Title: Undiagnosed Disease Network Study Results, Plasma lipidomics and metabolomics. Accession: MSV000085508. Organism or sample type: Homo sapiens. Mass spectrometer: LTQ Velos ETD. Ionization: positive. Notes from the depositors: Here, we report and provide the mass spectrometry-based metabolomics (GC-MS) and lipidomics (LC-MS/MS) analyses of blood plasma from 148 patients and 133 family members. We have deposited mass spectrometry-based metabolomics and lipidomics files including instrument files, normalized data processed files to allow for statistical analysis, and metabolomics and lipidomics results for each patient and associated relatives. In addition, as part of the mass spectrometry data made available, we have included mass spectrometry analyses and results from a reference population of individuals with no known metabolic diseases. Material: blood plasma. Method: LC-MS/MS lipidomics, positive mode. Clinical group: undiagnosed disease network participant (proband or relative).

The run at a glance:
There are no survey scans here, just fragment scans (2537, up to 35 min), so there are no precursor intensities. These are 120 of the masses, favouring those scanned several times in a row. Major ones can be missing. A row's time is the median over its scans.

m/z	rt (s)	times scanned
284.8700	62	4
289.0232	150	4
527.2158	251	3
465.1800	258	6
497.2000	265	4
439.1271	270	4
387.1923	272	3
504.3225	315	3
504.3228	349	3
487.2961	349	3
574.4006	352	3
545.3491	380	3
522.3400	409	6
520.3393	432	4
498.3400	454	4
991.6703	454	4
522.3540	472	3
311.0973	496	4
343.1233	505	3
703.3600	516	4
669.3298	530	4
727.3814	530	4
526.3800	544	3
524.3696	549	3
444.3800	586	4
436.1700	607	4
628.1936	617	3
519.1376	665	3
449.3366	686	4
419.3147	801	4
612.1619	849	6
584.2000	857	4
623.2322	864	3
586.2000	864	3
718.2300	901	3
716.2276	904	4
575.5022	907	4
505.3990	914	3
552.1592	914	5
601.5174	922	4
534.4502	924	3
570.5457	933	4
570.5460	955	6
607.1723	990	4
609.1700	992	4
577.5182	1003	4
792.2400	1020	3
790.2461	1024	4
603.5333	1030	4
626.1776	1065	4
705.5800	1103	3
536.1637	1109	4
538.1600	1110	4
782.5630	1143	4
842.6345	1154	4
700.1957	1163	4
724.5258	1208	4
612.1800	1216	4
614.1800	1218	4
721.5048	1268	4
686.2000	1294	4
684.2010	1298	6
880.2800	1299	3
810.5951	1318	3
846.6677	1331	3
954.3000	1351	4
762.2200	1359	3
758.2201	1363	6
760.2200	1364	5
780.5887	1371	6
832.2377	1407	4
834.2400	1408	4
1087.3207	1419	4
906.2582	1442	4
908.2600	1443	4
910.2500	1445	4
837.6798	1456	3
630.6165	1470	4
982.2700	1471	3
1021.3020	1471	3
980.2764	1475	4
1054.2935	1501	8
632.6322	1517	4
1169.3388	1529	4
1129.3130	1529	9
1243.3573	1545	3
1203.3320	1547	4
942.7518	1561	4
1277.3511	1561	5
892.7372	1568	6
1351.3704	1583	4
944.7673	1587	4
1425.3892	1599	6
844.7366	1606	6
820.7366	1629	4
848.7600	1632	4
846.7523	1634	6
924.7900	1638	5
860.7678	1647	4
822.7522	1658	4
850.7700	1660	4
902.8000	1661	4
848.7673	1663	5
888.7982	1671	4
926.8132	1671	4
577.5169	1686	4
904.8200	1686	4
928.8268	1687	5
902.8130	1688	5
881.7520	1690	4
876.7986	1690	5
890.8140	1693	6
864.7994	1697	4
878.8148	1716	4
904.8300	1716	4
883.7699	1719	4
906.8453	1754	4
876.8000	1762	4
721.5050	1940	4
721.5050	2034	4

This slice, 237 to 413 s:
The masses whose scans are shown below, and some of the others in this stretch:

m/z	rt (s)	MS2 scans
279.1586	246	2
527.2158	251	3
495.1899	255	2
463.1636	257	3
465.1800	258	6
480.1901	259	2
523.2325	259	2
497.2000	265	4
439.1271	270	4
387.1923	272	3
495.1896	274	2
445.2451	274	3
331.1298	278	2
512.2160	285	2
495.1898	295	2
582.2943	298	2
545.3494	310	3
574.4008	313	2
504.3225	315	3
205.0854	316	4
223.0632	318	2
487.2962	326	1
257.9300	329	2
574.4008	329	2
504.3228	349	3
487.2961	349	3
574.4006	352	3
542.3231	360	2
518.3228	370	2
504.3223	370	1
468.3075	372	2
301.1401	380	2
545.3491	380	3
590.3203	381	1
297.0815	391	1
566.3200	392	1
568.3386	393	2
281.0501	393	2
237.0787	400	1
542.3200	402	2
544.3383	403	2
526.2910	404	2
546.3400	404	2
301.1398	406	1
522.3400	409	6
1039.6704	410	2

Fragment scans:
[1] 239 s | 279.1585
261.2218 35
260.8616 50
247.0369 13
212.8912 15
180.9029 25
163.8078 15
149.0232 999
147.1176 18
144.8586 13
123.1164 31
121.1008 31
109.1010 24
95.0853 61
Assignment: [M+H]+ of C16H22O4; a weak lead is Dibutyl phthalate, CCCCOC(=O)c1ccccc1C(=O)OCCCC or something close to it. (p = 0.51). Class: Benzene and substituted derivatives.
Peaks: 149.0232 C8H5O3+ | 95.0853 C7H11+

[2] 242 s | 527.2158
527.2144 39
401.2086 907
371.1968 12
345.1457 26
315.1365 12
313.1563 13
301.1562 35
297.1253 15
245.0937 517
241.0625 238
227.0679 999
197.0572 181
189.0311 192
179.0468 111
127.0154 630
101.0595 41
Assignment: C22H41O10P2+; most likely C22H40O10P2 as [M+H]+. No structure assigned. (p = 0.81).
Candidates for C22H40O10P2 [M+H]+, with the chance of each: COP(=O)(OC)OCC(CO)(CO)COP(=O)(OC)Oc1ccc(C(C)(C)C)cc1C(C)(C)C (in silico) 0.14 | none of these 0.86
Peaks: 527.2144 precursor | 401.2086 C20H34O6P+ | 245.0937 C11H18O4P+ | 241.0625 C11H14O4P+ | 227.0679 C7H16O6P+ | 197.0572 C6H14O5P+ | 189.0311 C7H10O4P+ | 179.0468 C6H12O4P+ | 127.0154 C2H8O4P+ | 101.0595 C5H9O2+

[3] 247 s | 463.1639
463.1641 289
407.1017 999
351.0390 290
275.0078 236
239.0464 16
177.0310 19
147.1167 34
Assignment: Neutral losses: C4H8 to 407.1017. Formula candidates: C20H33O8P2+, score 0.30. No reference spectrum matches.

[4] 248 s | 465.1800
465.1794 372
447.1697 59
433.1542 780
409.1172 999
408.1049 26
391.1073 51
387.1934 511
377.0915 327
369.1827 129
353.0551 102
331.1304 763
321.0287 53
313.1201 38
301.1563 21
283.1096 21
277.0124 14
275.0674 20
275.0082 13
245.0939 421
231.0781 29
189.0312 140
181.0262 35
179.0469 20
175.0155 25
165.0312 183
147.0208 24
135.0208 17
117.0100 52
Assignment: Neutral losses: CH4O to 433.1542, C4H8 to 409.1172. Formula candidates: C20H35O8P2+, score 0.22. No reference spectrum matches.

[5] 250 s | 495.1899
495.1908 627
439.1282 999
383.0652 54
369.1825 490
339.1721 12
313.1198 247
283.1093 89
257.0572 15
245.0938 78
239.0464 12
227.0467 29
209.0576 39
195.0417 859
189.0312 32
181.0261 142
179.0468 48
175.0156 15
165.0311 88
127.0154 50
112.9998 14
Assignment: Neutral losses: C4H8 to 439.1282. Formula candidates: C21H37O9P2+, score 0.82. The first would be C21H36O9P2 as [M+H]+. If C21H37O9P2+: assigned ions: 439.1282 C17H29O9P2+, 383.0652 C13H21O9P2+, 369.1825 C19H30O5P+, 313.1198 C15H22O5P+, 283.1093 C14H20O4P+, 245.0938 C11H18O4P+, 195.0417 C6H12O5P+, 181.0261 C5H10O5P+, 179.0468 C6H12O4P+, 165.0311 C5H10O4P+, 127.0154 C2H8O4P+. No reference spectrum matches.

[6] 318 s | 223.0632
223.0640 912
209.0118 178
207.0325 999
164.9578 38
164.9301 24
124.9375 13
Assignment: Reads as siloxane background ion. (p = 0.95)

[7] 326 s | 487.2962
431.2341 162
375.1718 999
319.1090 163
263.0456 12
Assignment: Tentatively CC(C)(C)c1cc2c(c(C(C)(C)C)c1)OP(=O)(O)Oc1c(cc(C(C)(C)C)cc1C(C)(C)C)C2 (C29H43O4P, [M+H]+). (p = 0.54).
Candidates for C29H43O4P [M+H]+, with the chance of each: CC(C)(C)c1cc2c(c(C(C)(C)C)c1)OP(=O)(O)Oc1c(cc(C(C)(C)C)cc1C(C)(C)C)C2 0.54 | CC(C)(C)c1ccc2c(C(C)(C)C)c1Cc1c(C(C)(C)C)ccc(c1C(C)(C)C)OP(=O)(O)O2 0.04 | COP1(=O)Oc2c(cc(C(C)(C)C)cc2C(C)(C)C)-c2cc(C(C)(C)C)cc(C(C)(C)C)c2O1 0.04 | CC(C)(C)c1cc2c(c(C(C)(C)C)c1)Cc1c(cc(C(C)(C)C)cc1C(C)(C)C)OP(=O)(O)O2 0.04 | none of these 0.34
Peaks: 431.2341 C25H36O4P+ (C4H8 lost) | 375.1718 C21H28O4P+ | 319.1090 C17H20O4P+

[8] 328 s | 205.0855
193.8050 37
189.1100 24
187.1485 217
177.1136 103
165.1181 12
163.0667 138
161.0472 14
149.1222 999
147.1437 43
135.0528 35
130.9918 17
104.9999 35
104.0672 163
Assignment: Best ion formula, uncertain: C12H13O3+. This scan alone may not settle the call. Much of the strong signal is not assigned to this ion.

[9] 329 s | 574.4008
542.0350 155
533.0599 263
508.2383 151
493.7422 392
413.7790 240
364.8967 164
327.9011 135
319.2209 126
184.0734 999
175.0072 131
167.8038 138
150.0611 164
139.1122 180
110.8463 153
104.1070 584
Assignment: Low-mass fragments fit 139.1122 C9H15O+, 104.1070 C5H14NO+. No confident formula. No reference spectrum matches.

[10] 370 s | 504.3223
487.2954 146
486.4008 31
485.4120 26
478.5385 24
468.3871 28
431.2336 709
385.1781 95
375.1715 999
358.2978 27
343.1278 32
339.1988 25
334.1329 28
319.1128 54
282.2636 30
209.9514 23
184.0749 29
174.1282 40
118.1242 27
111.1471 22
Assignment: Best ion formula, uncertain: C29H47NO4P+. (p = 0.59).
Candidates for C29H43O4P [M+NH4]+, with the chance of each: CC(C)(C)c1cc2c(c(C(C)(C)C)c1)OP(=O)(O)Oc1c(cc(C(C)(C)C)cc1C(C)(C)C)C2 0.47 | none of these 0.53
Peaks: 487.2954 C29H44O4P+ (NH3 lost) | 431.2336 C25H36O4P+ (C4H11N lost) | 375.1715 C21H28O4P+ | 174.1282 C12H16N+

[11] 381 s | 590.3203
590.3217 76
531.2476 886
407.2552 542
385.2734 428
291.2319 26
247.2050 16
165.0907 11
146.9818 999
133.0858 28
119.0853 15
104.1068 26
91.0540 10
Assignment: Likely the lipid LPC 22:6 (C30H50NO7P, [M+Na]+). (p = 0.76).
Peaks: 590.3217 precursor | 531.2476 C27H41NaO7P+ (C3H9N lost) | 385.2734 C25H37O3+ | 146.9818 C2H5NaO4P+

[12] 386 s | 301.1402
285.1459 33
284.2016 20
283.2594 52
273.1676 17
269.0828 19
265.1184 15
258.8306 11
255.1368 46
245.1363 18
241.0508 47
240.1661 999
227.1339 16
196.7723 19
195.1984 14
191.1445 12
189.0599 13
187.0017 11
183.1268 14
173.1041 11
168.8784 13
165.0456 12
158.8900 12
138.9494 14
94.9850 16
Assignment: The ion is C16H22NaO4+. Another ion of the same compound would help confirm this.

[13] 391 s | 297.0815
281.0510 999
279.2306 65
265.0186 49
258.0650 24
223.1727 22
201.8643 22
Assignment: Reads as siloxane background ion. (p = 0.95)

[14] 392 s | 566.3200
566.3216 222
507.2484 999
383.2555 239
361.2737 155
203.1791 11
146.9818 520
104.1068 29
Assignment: Likely the lipid LPC 20:4 (C28H50NO7P, [M+Na]+). (p = 0.85).
Peaks: 566.3216 precursor | 507.2484 C25H41NaO7P+ (C3H9N lost) | 361.2737 C23H37O3+ | 146.9818 C2H5NaO4P+

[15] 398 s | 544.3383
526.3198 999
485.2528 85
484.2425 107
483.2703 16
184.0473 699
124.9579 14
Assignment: The ion is C28H51NO7P+. This scan alone may not settle the call.

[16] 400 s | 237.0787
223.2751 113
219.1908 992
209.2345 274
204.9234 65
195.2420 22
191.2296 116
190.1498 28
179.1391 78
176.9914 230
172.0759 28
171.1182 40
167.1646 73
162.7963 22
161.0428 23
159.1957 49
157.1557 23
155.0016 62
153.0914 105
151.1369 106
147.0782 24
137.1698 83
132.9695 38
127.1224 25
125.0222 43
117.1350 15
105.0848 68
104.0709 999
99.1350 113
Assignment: No confident formula. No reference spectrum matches.

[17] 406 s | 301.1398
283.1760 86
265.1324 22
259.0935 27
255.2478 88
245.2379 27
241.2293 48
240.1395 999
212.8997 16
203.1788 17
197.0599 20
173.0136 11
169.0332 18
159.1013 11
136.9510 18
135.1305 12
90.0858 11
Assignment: The ion is C16H22NaO4+. Another ion of the same compound would help confirm this.

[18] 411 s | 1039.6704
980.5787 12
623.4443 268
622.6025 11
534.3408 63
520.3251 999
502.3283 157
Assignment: Best ion formula, uncertain: C52H101N2O14P2+. This scan alone may not settle the call. Much of the strong signal is not assigned to this ion.

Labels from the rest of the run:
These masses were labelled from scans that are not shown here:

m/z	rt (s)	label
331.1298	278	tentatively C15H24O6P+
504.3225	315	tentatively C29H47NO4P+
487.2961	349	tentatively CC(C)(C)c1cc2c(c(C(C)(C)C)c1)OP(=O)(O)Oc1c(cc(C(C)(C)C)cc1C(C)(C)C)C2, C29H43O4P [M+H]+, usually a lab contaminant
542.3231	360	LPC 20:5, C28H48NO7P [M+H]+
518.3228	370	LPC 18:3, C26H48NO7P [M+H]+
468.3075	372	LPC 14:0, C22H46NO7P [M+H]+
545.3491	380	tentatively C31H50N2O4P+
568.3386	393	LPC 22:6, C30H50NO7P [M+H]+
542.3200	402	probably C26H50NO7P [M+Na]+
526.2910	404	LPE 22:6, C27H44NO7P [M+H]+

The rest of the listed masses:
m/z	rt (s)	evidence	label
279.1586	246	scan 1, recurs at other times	tentatively Dibutyl phthalate or an isomer, C16H22O4 [M+H]+, usually a lab contaminant (perhaps background, or a peak's tail)
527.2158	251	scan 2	probably C22H40O10P2 [M+H]+
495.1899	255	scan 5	unknown
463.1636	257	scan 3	unknown
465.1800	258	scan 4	unknown
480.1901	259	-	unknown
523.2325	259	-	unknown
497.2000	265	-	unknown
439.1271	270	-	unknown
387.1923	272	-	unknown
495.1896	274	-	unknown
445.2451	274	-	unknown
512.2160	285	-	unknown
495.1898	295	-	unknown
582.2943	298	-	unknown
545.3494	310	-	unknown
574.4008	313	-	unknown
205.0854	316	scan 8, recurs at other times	tentatively C12H13O3+ (the spectrum may be mixed) (perhaps background, or a peak's tail)
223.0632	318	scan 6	probably a siloxane background ion
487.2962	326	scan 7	tentatively CC(C)(C)c1cc2c(c(C(C)(C)C)c1)OP(=O)(O)Oc1c(cc(C(C)(C)C)cc1C(C)(C)C)C2, C29H43O4P [M+H]+, usually a lab contaminant
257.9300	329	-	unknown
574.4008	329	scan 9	unknown
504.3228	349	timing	probably [M+NH4]+ of the molecule that gives 487.2961 (C29H43O4P), usually a lab contaminant
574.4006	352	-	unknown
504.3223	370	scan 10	tentatively C29H47NO4P+
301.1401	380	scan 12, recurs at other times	probably C16H22NaO4+ (perhaps background, or a peak's tail)
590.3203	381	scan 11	likely LPC 22:6, C30H50NO7P [M+Na]+
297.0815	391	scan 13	probably a siloxane background ion
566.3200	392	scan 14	likely LPC 20:4, C28H50NO7P [M+Na]+
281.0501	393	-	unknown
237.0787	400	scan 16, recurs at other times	unknown (perhaps background, or a peak's tail)
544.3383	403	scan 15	probably C28H51NO7P+
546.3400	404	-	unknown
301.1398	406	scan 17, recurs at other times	probably C16H22NaO4+ (perhaps background, or a peak's tail)
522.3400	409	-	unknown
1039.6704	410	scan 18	tentatively C52H101N2O14P2+ (the spectrum may be mixed)

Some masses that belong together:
- At 349 s, 2 masses probably come from one molecule, tentatively CC(C)(C)c1cc2c(c(C(C)(C)C)c1)OP(=O)(O)Oc1c(cc(C(C)(C)C)cc1C(C)(C)C)C2 (C29H43O4P), usually a lab contaminant: 487.2961 [M+H]+ and 504.3228 [M+NH4]+.